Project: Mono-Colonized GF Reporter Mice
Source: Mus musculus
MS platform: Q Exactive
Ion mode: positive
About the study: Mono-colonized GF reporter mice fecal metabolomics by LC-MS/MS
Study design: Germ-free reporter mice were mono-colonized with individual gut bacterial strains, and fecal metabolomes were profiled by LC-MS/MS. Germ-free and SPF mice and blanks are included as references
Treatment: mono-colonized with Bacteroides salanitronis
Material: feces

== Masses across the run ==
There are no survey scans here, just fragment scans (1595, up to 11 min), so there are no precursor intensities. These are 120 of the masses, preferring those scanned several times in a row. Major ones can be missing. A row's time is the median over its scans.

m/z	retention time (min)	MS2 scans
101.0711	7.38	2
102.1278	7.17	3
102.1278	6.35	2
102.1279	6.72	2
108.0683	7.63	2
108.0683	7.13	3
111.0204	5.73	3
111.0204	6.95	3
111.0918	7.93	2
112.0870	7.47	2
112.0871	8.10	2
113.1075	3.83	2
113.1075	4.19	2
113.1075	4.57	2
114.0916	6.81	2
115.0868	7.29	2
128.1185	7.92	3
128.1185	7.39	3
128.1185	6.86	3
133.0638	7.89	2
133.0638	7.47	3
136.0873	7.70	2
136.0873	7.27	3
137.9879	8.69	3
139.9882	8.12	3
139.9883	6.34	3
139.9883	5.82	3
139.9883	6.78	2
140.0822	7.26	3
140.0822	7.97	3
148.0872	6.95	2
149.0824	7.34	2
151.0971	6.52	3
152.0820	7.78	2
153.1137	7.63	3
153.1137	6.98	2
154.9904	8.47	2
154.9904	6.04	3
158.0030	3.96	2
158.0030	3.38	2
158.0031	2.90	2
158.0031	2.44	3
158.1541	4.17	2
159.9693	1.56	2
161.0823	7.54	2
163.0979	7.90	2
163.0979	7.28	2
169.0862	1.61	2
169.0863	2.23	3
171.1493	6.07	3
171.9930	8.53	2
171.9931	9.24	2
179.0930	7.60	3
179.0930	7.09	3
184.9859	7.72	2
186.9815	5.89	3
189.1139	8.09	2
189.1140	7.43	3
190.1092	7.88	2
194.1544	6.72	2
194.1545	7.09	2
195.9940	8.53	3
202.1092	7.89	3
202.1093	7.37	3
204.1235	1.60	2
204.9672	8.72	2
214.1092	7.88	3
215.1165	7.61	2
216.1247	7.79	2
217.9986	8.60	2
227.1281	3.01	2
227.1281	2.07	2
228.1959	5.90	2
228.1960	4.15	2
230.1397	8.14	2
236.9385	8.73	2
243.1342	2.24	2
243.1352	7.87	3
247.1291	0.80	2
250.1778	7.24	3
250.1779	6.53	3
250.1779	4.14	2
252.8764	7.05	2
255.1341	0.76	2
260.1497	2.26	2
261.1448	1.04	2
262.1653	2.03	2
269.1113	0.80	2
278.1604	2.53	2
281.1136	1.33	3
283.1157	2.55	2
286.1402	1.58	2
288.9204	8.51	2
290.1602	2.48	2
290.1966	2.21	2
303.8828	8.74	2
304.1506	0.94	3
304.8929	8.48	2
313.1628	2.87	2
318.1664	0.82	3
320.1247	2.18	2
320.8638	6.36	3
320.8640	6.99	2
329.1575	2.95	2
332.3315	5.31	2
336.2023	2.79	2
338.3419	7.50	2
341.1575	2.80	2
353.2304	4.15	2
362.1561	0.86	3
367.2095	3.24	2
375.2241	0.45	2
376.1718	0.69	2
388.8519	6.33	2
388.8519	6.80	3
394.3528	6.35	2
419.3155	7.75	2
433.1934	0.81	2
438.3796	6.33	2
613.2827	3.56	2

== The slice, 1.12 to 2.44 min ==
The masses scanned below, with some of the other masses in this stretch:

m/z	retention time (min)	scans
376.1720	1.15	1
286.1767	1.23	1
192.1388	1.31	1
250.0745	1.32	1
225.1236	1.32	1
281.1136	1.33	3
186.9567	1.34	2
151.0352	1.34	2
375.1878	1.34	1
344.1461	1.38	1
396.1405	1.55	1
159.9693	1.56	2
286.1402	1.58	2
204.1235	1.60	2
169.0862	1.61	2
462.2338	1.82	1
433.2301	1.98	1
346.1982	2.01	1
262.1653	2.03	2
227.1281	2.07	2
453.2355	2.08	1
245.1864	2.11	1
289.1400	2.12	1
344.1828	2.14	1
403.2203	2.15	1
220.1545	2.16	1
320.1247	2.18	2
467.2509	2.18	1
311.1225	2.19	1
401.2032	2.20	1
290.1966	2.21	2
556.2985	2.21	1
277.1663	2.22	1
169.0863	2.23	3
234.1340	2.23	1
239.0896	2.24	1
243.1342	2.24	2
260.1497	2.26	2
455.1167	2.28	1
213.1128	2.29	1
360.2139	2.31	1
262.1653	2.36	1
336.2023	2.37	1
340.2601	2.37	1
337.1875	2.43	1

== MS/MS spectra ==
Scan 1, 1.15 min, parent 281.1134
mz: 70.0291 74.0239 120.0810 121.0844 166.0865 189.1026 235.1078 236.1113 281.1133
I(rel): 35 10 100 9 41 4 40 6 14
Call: Losses from the precursor: CH2O2 to 235.1078. Peaks explained: 235.1078 C12H15N2O3+, 189.1026 C11H13N2O+, 166.0865 C9H12NO2+, 120.0810 C8H10N+, 74.0239 C2H4NO2+, 70.0291 C3H4NO+. [M+H]+ of C13H16N2O5; best candidate, uncertain: beta-aspartyl-phenylalanine, NC(CC(=O)NC(Cc1ccccc1)C(=O)O)C(=O)O.
Ranked candidates for C13H16N2O5 [M+H]+:
beta-aspartyl-phenylalanine, NC(CC(=O)NC(Cc1ccccc1)C(=O)O)C(=O)O 0.62
Asp-Phe, NC(CC(=O)O)C(=O)NC(Cc1ccccc1)C(=O)O 0.05
not listed 0.33

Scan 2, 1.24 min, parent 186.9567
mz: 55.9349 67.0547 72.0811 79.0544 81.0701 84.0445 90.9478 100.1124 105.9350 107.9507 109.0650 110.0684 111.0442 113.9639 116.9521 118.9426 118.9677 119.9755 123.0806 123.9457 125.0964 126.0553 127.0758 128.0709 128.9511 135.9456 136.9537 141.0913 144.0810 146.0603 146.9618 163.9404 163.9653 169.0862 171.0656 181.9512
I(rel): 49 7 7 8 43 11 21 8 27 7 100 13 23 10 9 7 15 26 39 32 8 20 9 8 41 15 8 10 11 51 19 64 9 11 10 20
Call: Reads as inorganic or metal-containing ion.

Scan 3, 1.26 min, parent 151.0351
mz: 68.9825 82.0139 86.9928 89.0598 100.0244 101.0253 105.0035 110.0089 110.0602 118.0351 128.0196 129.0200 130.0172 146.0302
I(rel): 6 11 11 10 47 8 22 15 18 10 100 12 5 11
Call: Probably not a sample metabolite as such: magnesium adduct ion, MgC5H7N2O2+.

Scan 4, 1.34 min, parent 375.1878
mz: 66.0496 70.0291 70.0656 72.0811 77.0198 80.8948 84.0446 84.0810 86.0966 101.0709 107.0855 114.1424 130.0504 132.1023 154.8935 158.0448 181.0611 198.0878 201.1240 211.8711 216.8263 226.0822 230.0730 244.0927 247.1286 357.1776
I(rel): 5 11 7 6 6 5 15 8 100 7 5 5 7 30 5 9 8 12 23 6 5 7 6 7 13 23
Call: Fragment formulas: 132.1023 C6H14NO2+, 86.0966 C5H12N+. Ion C15H27N4O7+, likely [M+H]+ of C15H26N4O7; structure open. Class: Carboxylic acids and derivatives.

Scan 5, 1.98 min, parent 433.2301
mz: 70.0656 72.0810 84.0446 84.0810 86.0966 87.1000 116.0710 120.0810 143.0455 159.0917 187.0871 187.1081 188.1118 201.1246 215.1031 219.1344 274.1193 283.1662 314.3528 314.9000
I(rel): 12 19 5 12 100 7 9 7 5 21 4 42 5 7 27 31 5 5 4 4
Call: Fragments: 219.1344 C9H19N2O4+, 215.1031 C9H15N2O4+, 187.1081 C8H15N2O3+, 86.0966 C5H12N+. Ion C18H33N4O8+, likely [M+H]+ of C18H32N4O8; structure open. Class: Polypeptides.
Ranked candidates for C18H32N4O8 [M+H]+:
CCC(C)C(NC(=O)C(NC(=O)C(N)CC(=O)O)C(C)C)C(=O)NC(CO)C(=O)O (in silico) 0.06
CC(C)CC(NC(=O)C(NC(=O)C(N)CC(=O)O)C(C)C)C(=O)NC(CO)C(=O)O (in silico) 0.04
not listed 0.90

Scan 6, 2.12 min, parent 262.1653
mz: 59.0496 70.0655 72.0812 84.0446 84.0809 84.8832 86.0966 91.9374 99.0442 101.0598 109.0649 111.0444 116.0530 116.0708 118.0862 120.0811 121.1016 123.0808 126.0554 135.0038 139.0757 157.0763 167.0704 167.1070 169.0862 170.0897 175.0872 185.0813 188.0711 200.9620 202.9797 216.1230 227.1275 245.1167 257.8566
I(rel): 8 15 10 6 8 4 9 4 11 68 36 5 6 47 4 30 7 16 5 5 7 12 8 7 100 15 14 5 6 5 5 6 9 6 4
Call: Fragments: 169.0862 C9H13O3+, 123.0808 C8H11O+, 109.0649 C7H9O+, 101.0598 C5H9O2+. The ion is C12H24NO5+.

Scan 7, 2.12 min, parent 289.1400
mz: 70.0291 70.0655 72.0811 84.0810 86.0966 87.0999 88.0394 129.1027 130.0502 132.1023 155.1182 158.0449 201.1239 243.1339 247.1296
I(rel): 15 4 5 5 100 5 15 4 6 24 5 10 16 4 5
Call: Assigned ions: 132.1023 C6H14NO2+, 86.0966 C5H12N+. Ion C12H21N2O6+, likely [M+H]+ of C12H20N2O6; structure open. Class: Carboxylic acids and derivatives.

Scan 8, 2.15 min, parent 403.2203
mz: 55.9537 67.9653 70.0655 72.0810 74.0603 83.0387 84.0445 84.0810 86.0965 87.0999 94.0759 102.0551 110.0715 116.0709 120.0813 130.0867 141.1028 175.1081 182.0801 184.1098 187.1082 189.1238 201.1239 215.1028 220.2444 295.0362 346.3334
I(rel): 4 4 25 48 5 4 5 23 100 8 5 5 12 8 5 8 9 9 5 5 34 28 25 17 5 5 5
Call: Fragment formulas: 201.1239 C9H17N2O3+, 189.1238 C8H17N2O3+, 187.1082 C8H15N2O3+, 86.0965 C5H12N+, 72.0810 C4H10N+, 70.0655 C4H8N+. Ion C17H31N4O7+, likely [M+H]+ of C17H30N4O7; structure open. Class: Polypeptides.

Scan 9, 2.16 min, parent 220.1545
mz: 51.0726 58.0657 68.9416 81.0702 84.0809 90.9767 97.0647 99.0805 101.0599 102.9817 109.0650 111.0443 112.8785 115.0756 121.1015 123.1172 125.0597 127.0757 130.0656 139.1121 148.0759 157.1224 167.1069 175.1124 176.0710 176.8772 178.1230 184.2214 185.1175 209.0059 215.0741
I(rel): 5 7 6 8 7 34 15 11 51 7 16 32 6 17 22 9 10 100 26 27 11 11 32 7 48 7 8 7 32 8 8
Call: Ion C10H22NO4+, likely [M+NH4]+ of C10H18O4; structure open.

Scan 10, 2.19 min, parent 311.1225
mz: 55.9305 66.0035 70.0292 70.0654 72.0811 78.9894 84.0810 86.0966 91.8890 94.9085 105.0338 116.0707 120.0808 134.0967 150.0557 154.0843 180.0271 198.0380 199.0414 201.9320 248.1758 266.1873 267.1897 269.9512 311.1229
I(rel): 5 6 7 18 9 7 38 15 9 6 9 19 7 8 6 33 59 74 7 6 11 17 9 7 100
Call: Elutes with scan 7, and the two masses fit one molecule, C12H20N2O6, as [M+H]+ there and [M+Na]+ here. The ion is then C12H20N2NaO6+.

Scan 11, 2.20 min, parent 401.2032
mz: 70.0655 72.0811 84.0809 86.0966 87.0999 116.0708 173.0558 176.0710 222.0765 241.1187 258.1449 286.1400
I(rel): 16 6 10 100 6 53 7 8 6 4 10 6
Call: Assigned ions: 116.0708 C5H10NO2+, 86.0966 C5H12N+, 84.0809 C5H10N+, 70.0655 C4H8N+. Ion C17H29N4O7+, likely [M+H]+ of C17H28N4O7; structure open.

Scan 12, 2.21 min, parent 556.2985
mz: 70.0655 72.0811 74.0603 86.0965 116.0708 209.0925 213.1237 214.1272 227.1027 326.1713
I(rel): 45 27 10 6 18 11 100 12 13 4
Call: Fragment formulas: 213.1237 C10H17N2O3+, 116.0708 C5H10NO2+, 72.0811 C4H10N+, 70.0655 C4H8N+. Ion C25H42N5O9+, likely [M+H]+ of C25H41N5O9; structure open. Class: Polypeptides.
Ranked candidates for C25H41N5O9 [M+H]+:
CC(=O)NC(C(=O)NC(C(=O)NC(C(=O)N1CCCC1C(=O)N1CCCC1C(=O)O)C(C)C)C(C)O)C(C)O (in silico) 0.20
not listed 0.80

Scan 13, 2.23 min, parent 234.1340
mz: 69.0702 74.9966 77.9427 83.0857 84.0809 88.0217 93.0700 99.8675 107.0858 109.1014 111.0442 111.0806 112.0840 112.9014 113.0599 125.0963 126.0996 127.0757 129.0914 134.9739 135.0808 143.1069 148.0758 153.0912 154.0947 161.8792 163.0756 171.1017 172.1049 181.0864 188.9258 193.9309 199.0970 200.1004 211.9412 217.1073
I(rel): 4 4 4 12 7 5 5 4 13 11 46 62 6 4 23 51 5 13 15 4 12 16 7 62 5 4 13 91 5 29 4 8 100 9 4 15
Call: Assigned ions: 199.0970 C10H15O4+, 171.1017 C9H15O3+, 153.0912 C9H13O2+, 125.0963 C8H13O+, 111.0806 C7H11O+, 111.0442 C6H7O2+. The ion is C10H20NO5+.

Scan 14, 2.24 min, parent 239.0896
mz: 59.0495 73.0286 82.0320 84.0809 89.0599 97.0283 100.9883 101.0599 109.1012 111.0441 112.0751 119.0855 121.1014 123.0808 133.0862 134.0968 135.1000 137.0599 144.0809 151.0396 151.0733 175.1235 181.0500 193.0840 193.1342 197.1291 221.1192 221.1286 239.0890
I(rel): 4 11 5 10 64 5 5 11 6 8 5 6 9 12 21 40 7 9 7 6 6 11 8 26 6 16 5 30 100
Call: Losses from the precursor: CH2O2 to 193.0840. Fragments with one fitting formula: 134.0968 C9H12N+, 133.0862 C6H13O3+, 123.0808 C8H11O+, 89.0599 C4H9O2+, 73.0286 C3H5O2+. Formula: undetermined. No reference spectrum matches.

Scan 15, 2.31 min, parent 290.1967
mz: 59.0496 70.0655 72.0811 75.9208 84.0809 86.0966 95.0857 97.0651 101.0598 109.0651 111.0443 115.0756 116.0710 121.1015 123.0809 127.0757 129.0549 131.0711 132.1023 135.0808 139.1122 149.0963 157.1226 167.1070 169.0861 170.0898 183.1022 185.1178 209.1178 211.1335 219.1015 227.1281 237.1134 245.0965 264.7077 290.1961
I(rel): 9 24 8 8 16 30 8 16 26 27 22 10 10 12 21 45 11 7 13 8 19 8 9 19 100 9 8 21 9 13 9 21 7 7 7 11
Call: Peaks explained: 127.0757 C7H11O2+, 111.0443 C6H7O2+, 109.0651 C7H9O+, 101.0598 C5H9O2+. The ion is C14H28NO5+.

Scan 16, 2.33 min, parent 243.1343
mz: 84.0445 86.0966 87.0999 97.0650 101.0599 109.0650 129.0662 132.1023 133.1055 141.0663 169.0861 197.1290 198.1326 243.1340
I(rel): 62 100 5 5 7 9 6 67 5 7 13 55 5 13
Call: Fragment formulas: 132.1023 C6H14NO2+, 86.0966 C5H12N+. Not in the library, but it fragments like Pyroglutamylvaline (CC(C)C(NC(=O)C1CCC(=O)N1)C(=O)O) offset by +14.0157 = +CH2. (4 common, 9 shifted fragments) Likely C11H18N2O4, observed as [M+H]+. Suggests one more CH2 (methylated form or homolog). The formula is firmer than the structure.

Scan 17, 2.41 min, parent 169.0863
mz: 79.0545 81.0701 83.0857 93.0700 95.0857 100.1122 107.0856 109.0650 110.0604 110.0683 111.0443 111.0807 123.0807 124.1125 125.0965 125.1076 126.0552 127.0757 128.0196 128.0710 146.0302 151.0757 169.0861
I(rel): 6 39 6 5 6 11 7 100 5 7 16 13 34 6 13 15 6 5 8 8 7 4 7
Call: Losses from the precursor: CO2 to 125.0965, CH2O2 to 123.0807, C2H4O2 to 109.0650. Fragments: 123.0807 C8H11O+, 111.0443 C6H7O2+, 109.0650 C7H9O+, 81.0701 C6H9+. Ion C9H13O3+, likely [M+H]+ of C9H12O3; structure open.
Ranked candidates for C9H12O3 [M+H]+:
3-methyl-2-(3-oxobutyl)-2H-furan-5-one, CC(=O)CCC1OC(=O)C=C1C 0.09
3,5-dimethyl-5-(2-oxopropyl)furan-2-one, CC(=O)CC1(C)C=C(C)C(=O)O1 0.05
CC(=O)CCC1=C(C)COC1=O (in silico) 0.04
not listed 0.82

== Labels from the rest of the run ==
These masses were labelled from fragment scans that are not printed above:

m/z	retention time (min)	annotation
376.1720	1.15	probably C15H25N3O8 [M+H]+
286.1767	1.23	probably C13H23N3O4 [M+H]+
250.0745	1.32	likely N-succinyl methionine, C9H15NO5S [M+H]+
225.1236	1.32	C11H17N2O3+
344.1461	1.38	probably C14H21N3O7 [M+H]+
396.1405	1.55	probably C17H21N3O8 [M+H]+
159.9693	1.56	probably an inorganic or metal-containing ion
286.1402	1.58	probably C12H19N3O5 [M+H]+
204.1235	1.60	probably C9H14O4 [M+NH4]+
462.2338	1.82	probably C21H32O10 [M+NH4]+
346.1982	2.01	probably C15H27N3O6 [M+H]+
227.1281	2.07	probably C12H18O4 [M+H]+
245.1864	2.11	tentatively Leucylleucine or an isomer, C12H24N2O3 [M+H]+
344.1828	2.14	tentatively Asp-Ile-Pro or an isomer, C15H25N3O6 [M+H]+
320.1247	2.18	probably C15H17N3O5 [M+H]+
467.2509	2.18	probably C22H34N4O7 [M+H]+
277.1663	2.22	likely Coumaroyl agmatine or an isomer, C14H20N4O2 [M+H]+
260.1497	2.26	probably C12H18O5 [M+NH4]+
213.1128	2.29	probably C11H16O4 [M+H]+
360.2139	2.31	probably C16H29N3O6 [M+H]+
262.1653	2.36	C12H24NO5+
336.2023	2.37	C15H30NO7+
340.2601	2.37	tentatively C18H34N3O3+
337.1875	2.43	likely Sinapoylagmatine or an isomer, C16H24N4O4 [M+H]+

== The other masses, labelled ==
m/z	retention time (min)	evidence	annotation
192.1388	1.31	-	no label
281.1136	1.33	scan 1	tentatively beta-aspartyl-phenylalanine, C13H16N2O5 [M+H]+
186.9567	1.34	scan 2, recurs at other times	probably an inorganic or metal-containing ion (perhaps background, or a peak's tail)
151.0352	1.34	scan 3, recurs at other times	probably a magnesium adduct ion (perhaps background, or a peak's tail)
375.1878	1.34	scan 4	probably C15H26N4O7 [M+H]+
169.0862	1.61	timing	probably [M+H-H2O]+ of the molecule that gives 204.1235 (C9H14O4)
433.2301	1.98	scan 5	probably C18H32N4O8 [M+H]+
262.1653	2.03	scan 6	C12H24NO5+
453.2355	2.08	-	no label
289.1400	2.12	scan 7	probably C12H20N2O6 [M+H]+
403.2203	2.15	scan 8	probably C17H30N4O7 [M+H]+
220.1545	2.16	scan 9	probably C10H18O4 [M+NH4]+
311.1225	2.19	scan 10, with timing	probably [M+Na]+ of the molecule that gives 289.1400 (C12H20N2O6)
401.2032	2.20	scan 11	probably C17H28N4O7 [M+H]+
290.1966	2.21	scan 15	C14H28NO5+
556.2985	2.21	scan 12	probably C25H41N5O9 [M+H]+
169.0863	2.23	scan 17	probably C9H12O3 [M+H]+
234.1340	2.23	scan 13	C10H20NO5+
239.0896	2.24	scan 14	no label
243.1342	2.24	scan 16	probably C11H18N2O4 [M+H]+
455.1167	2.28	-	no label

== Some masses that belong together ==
- At 1.60 min, 2 masses probably come from one molecule, C9H14O4: 204.1235 [M+NH4]+ and 169.0862 [M+H-H2O]+.
- At 2.12 min, 2 masses probably come from one molecule, C12H20N2O6: 289.1400 [M+H]+ and 311.1225 [M+Na]+.